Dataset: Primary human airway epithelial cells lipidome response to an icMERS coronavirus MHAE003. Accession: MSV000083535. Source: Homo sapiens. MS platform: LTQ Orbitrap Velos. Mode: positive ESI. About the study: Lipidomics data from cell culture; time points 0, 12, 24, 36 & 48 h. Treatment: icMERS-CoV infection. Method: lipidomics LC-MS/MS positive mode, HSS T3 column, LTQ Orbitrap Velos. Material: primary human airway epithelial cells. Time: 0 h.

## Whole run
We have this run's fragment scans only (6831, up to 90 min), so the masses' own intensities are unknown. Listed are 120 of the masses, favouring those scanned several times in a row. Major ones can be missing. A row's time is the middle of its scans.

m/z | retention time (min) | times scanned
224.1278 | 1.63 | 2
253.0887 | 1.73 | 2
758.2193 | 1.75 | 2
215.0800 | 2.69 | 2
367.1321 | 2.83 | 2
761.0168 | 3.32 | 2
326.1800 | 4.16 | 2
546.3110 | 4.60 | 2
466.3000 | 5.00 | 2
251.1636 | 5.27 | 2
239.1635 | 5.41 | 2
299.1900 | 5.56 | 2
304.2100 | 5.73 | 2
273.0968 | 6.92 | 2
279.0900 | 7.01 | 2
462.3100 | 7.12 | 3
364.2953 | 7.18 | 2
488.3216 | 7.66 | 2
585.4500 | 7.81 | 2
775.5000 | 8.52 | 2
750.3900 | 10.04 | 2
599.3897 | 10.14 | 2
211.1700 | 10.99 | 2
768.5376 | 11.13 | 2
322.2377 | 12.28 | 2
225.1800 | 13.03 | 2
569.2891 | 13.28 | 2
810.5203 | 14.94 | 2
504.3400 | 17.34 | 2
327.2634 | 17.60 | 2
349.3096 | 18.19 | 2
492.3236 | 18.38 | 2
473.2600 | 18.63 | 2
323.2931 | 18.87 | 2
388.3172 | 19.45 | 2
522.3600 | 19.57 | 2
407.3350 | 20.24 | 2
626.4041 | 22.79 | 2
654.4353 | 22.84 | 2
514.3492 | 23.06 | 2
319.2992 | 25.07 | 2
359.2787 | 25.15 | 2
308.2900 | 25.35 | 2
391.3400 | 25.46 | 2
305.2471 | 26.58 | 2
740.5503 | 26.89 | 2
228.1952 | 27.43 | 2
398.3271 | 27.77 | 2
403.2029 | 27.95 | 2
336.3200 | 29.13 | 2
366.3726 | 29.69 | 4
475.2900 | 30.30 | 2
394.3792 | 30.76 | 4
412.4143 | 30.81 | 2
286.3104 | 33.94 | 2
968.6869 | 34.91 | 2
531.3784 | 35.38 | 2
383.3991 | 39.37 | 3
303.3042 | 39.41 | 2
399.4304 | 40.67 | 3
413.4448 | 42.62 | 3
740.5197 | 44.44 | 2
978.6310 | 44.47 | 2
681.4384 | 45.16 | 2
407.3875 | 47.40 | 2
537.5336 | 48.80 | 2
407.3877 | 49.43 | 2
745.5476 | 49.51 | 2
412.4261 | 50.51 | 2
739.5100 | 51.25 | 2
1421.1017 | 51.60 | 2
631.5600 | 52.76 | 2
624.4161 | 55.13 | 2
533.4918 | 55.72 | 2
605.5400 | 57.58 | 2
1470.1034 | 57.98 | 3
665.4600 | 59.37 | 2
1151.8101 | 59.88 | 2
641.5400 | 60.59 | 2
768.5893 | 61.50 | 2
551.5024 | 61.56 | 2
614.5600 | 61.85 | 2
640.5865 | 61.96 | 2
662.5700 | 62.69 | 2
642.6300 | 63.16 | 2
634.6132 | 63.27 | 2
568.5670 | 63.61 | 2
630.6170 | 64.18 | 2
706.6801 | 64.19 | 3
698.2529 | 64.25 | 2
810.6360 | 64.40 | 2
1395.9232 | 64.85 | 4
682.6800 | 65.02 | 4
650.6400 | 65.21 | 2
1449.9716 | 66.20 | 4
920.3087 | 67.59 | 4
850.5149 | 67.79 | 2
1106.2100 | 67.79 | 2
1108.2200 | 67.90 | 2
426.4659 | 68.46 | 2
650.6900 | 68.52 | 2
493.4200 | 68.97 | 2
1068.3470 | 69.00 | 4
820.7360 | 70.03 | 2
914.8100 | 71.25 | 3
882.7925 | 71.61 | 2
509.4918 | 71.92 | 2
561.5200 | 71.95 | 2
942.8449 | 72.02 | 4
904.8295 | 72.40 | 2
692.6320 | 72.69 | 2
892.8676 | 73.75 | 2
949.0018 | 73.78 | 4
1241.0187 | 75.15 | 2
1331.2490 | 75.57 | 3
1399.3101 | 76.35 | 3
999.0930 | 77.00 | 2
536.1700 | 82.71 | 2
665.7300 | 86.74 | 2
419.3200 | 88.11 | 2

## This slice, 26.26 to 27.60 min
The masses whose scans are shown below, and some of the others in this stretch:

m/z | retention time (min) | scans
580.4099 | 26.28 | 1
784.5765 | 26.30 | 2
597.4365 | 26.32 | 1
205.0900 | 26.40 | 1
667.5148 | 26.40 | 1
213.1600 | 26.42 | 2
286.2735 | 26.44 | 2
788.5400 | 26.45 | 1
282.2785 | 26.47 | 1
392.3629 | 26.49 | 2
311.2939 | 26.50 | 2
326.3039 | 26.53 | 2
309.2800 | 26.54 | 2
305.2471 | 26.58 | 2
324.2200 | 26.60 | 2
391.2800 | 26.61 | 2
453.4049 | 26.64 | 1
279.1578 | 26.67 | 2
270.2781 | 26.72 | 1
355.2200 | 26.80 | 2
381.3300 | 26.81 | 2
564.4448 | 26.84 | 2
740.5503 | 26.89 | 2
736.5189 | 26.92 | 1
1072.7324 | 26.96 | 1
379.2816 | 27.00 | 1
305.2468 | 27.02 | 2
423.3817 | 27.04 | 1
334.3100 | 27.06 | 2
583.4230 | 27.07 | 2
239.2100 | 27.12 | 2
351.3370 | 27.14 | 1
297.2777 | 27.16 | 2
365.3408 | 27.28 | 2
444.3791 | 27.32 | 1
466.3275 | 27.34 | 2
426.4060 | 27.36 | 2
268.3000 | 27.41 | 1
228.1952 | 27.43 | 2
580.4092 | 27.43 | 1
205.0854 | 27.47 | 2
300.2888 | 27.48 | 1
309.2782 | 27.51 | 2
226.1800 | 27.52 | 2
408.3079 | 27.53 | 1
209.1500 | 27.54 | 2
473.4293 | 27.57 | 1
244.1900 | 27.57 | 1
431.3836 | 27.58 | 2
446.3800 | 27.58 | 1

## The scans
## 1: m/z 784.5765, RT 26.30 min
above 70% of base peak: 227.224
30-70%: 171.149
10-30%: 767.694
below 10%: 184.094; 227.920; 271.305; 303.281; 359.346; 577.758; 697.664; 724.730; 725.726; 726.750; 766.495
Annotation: The ion is C40H82NO13+. (p = 0.98) Likely class: Glycerolipids. This scan alone may not settle the call.

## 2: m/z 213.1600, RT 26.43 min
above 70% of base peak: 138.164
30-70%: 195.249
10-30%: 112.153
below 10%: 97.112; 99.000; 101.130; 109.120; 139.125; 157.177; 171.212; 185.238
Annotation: The ion is C11H21N2O2+. This scan alone may not settle the call. Much of the strong signal is not assigned to this ion.

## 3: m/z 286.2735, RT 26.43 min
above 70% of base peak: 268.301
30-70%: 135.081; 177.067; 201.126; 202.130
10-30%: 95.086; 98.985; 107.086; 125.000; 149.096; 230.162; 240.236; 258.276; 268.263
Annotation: The ion is C17H36NO2+.

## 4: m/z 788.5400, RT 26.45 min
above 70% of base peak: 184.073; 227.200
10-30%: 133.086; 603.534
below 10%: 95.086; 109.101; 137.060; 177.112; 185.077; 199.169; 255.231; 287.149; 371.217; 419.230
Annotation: Likely the lipid PS 36:2 (C42H78NO10P, [M+H]+). (p = 0.77).
Annotated peaks:
  184.073 = C5H15NO4P+
  227.200 = C14H27O2+
  603.534 = C39H71O4+

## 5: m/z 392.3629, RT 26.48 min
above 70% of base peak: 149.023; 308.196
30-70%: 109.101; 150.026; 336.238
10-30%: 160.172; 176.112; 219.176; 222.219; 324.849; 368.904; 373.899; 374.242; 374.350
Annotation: Ion formula probably C24H46N3O+. This scan alone may not settle the call.

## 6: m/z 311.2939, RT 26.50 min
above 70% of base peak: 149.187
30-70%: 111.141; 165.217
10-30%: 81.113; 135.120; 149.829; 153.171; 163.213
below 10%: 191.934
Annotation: Likely formula C20H38O2 ([M+H]+, ion C20H39O2+). Much of the strong signal is not assigned to this ion.

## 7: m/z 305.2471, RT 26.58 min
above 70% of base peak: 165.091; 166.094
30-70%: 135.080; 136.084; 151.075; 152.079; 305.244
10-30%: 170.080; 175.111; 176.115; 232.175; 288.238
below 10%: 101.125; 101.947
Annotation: The ion is C20H33O2+.

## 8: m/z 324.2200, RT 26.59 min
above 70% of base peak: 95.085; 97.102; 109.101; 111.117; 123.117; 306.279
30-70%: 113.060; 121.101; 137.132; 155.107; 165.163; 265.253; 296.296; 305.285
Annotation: By mass alone: 137.132 C10H17+, 123.117 C9H15+, 121.101 C9H13+, 113.060 C6H9O2+, 111.117 C8H15+, 109.101 C8H13+, 97.102 C7H13+, 95.085 C7H11+. Candidate ion formulas, none certain: C15H34NO4S+ 0.09. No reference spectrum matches.

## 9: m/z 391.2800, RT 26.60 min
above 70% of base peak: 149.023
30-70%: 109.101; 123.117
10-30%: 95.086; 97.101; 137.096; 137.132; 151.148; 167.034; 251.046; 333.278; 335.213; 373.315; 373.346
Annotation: Likely formula C22H40O4 ([M+Na]+, ion C22H40NaO4+). (p = 0.81).
Annotated peaks:
  95.086 = C7H11+
  97.101 = C7H13+
  109.101 = C8H13+
  123.117 = C9H15+
  137.096 = C9H13O+
  137.132 = C10H17+
  151.148 = C11H19+
  333.278 = C22H37O2+

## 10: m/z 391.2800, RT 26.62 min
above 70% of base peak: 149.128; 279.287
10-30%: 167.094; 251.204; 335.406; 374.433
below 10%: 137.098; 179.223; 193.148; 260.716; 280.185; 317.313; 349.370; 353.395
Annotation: Ion formula probably C22H40NaO4+. This scan alone may not settle the call. Much of the strong signal is not assigned to this ion.

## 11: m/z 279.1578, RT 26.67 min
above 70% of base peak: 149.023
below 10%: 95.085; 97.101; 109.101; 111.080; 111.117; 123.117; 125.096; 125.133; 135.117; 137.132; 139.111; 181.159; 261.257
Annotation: Likely formula C16H22O4 ([M+H]+, ion C16H23O4+). (p = 0.97). Likely class: Benzene and substituted derivatives.
Annotated peaks:
  111.080 = C7H11O+
  149.023 = C8H5O3+

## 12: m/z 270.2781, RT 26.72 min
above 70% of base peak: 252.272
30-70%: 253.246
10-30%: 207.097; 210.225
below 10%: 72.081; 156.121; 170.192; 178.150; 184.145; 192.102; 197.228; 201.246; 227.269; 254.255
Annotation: Ion formula probably C17H36NO+. Much of the strong signal is not assigned to this ion.

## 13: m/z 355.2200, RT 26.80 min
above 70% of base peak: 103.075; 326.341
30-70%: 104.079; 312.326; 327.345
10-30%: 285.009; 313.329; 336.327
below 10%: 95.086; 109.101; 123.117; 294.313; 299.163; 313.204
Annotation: By mass alone: 123.117 C9H15+, 109.101 C8H13+, 103.075 C5H11O2+, 95.086 C7H11+. No formula scored well. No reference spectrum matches.

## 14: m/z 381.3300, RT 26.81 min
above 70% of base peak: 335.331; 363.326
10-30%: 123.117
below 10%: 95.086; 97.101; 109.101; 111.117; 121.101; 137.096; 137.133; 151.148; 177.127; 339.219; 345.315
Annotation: By mass alone: 137.096 C9H13O+, 123.117 C9H15+, 121.101 C9H13+, 111.117 C8H15+, 109.101 C8H13+, 95.086 C7H11+. No formula scored well. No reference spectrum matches.

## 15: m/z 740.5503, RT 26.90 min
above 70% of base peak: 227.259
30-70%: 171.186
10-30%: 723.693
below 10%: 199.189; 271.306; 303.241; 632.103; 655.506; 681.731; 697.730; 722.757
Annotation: The ion is C38H78NO12+. This scan alone may not settle the call.

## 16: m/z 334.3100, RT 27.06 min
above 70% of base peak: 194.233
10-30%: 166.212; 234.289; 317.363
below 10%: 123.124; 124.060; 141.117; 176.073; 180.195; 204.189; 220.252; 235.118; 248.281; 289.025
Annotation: The ion is C22H40NO+. This scan alone may not settle the call. Much of the strong signal is not assigned to this ion.

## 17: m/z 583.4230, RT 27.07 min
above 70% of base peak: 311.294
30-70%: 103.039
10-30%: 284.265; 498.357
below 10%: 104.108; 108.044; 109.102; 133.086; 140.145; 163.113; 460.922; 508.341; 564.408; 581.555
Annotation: By mass alone: 109.102 C8H13+, 104.108 C5H14NO+, 103.039 C4H7O3+. No formula scored well. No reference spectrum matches.

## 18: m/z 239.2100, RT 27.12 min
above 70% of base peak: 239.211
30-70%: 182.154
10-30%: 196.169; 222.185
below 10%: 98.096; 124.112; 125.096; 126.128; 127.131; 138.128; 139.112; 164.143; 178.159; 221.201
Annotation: Likely formula C14H26N2O ([M+H]+, ion C14H27N2O+). (p = 0.72).
Annotated peaks:
  98.096 = C6H12N+
  124.112 = C8H14N+
  125.096 = C8H13O+
  126.128 = C8H16N+
  138.128 = C9H16N+
  139.112 = C9H15O+
  164.143 = C11H18N+
  178.159 = C12H20N+
  182.154 = C11H20NO+
  196.169 = C12H22NO+
  221.201 = C14H25N2+
  222.185 = C14H24NO+
  239.211 = precursor

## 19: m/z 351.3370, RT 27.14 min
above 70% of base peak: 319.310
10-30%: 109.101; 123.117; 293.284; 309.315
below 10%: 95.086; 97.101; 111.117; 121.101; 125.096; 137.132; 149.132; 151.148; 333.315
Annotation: Mass differences fit CH4O to 319.310. By mass alone: 151.148 C11H19+, 137.132 C10H17+, 123.117 C9H15+, 111.117 C8H15+, 109.101 C8H13+, 95.086 C7H11+. Candidate ion formulas, none certain: C22H43N2O+ 0.45. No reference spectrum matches.

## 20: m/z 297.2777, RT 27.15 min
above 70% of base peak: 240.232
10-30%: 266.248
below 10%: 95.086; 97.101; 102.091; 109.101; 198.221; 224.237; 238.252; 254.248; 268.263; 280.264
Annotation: The ion is C19H37O2+. This scan alone may not settle the call. Much of the strong signal is not assigned to this ion.

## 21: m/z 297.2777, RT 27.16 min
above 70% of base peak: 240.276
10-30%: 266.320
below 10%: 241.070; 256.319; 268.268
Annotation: Ion formula probably C19H37O2+. Much of the strong signal is not assigned to this ion.

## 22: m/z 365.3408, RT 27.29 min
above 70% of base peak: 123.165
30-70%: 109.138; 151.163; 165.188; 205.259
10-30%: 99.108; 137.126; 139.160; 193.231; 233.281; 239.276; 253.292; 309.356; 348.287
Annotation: The ion is C24H45O2+. This scan alone may not settle the call. Much of the strong signal is not assigned to this ion.

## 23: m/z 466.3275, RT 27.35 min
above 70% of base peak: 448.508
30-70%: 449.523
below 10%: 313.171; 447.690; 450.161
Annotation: The ion is C23H49NO6P+. This scan alone may not settle the call. Much of the strong signal is not assigned to this ion.

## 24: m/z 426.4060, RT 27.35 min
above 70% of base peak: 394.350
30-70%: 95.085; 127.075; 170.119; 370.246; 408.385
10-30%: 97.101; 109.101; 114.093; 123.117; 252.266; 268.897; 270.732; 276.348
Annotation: By mass alone: 123.117 C9H15+, 109.101 C8H13+, 97.101 C7H13+, 95.085 C7H11+. No formula scored well. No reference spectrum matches.

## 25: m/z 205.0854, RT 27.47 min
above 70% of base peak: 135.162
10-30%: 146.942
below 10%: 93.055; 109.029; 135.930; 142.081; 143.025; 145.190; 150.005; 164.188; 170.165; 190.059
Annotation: The ion is C12H13O3+. This scan alone may not settle the call. Much of the strong signal is not assigned to this ion.

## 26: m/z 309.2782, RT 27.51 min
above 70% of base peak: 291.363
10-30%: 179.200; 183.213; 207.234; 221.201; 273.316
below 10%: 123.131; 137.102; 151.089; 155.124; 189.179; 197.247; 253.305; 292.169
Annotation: The ion is C20H37O2+. This scan alone may not settle the call. Much of the strong signal is not assigned to this ion.

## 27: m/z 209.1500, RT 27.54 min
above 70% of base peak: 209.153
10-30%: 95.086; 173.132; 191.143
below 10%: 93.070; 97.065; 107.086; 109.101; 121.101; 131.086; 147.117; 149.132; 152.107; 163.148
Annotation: No formula scored well. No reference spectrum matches.

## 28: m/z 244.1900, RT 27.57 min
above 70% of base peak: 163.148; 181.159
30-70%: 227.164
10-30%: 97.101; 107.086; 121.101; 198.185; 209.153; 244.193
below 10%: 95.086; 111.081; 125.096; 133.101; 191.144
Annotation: The ion is C13H26NO3+. (p = 1.00).
Annotated peaks:
  95.086 = C7H11+
  97.101 = C7H13+
  107.086 = C8H11+
  111.081 = C7H11O+
  121.101 = C9H13+
  125.096 = C8H13O+
  133.101 = C10H13+
  163.148 = C12H19+
  181.159 = C12H21O+
  191.144 = C13H19O+
  198.185 = C12H24NO+
  209.153 = C13H21O2+
  227.164 = C13H23O3+
  244.193 = precursor

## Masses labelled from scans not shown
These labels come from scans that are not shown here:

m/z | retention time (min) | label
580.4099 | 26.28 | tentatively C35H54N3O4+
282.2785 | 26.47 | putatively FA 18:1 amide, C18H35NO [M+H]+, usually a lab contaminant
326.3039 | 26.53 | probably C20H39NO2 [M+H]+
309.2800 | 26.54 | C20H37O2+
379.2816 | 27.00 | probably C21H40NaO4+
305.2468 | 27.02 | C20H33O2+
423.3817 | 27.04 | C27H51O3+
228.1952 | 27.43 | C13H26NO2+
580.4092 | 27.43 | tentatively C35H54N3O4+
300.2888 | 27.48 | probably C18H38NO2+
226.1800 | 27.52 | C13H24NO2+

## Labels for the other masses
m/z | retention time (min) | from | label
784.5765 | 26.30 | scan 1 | probably C40H82NO13+
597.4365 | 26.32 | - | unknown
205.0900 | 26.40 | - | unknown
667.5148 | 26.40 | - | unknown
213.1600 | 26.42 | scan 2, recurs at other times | probably C11H21N2O2+ (the spectrum may be mixed) (perhaps background, or a peak's tail)
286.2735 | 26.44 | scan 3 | probably C17H36NO2+
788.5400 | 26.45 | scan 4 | likely PS 36:2, C42H78NO10P [M+H]+
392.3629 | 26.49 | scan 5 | tentatively C24H46N3O+
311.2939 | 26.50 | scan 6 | probably C20H38O2 [M+H]+ (the spectrum may be mixed)
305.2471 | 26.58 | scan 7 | probably C20H33O2+
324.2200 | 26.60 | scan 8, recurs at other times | unknown (perhaps background, or a peak's tail)
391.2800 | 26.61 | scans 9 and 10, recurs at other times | probably C22H40O4 [M+Na]+ (perhaps background, or a peak's tail)
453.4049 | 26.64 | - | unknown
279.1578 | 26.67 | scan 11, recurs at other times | probably C16H22O4 [M+H]+ (perhaps background, or a peak's tail)
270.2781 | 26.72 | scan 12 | tentatively C17H36NO+ (the spectrum may be mixed)
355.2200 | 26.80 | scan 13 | unknown
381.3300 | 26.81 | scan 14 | unknown
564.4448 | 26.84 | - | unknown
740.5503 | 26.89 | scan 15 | probably C38H78NO12+
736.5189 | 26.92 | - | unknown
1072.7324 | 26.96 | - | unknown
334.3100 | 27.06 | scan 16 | probably C22H40NO+ (the spectrum may be mixed)
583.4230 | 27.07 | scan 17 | unknown
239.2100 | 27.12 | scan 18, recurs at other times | probably C14H26N2O [M+H]+ (perhaps background, or a peak's tail)
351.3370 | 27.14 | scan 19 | unknown
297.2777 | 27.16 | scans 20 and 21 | probably C19H37O2+ (the spectrum may be mixed)
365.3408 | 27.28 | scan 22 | probably C24H45O2+ (the spectrum may be mixed)
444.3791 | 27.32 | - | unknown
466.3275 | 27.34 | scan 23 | probably C23H49NO6P+ (the spectrum may be mixed)
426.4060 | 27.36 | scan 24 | unknown
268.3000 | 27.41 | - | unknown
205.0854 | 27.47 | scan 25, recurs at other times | probably C12H13O3+ (the spectrum may be mixed) (perhaps background, or a peak's tail)
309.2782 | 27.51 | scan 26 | probably C20H37O2+ (the spectrum may be mixed)
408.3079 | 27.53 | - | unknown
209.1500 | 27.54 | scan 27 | unknown
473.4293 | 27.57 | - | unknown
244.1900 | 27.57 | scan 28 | C13H26NO3+
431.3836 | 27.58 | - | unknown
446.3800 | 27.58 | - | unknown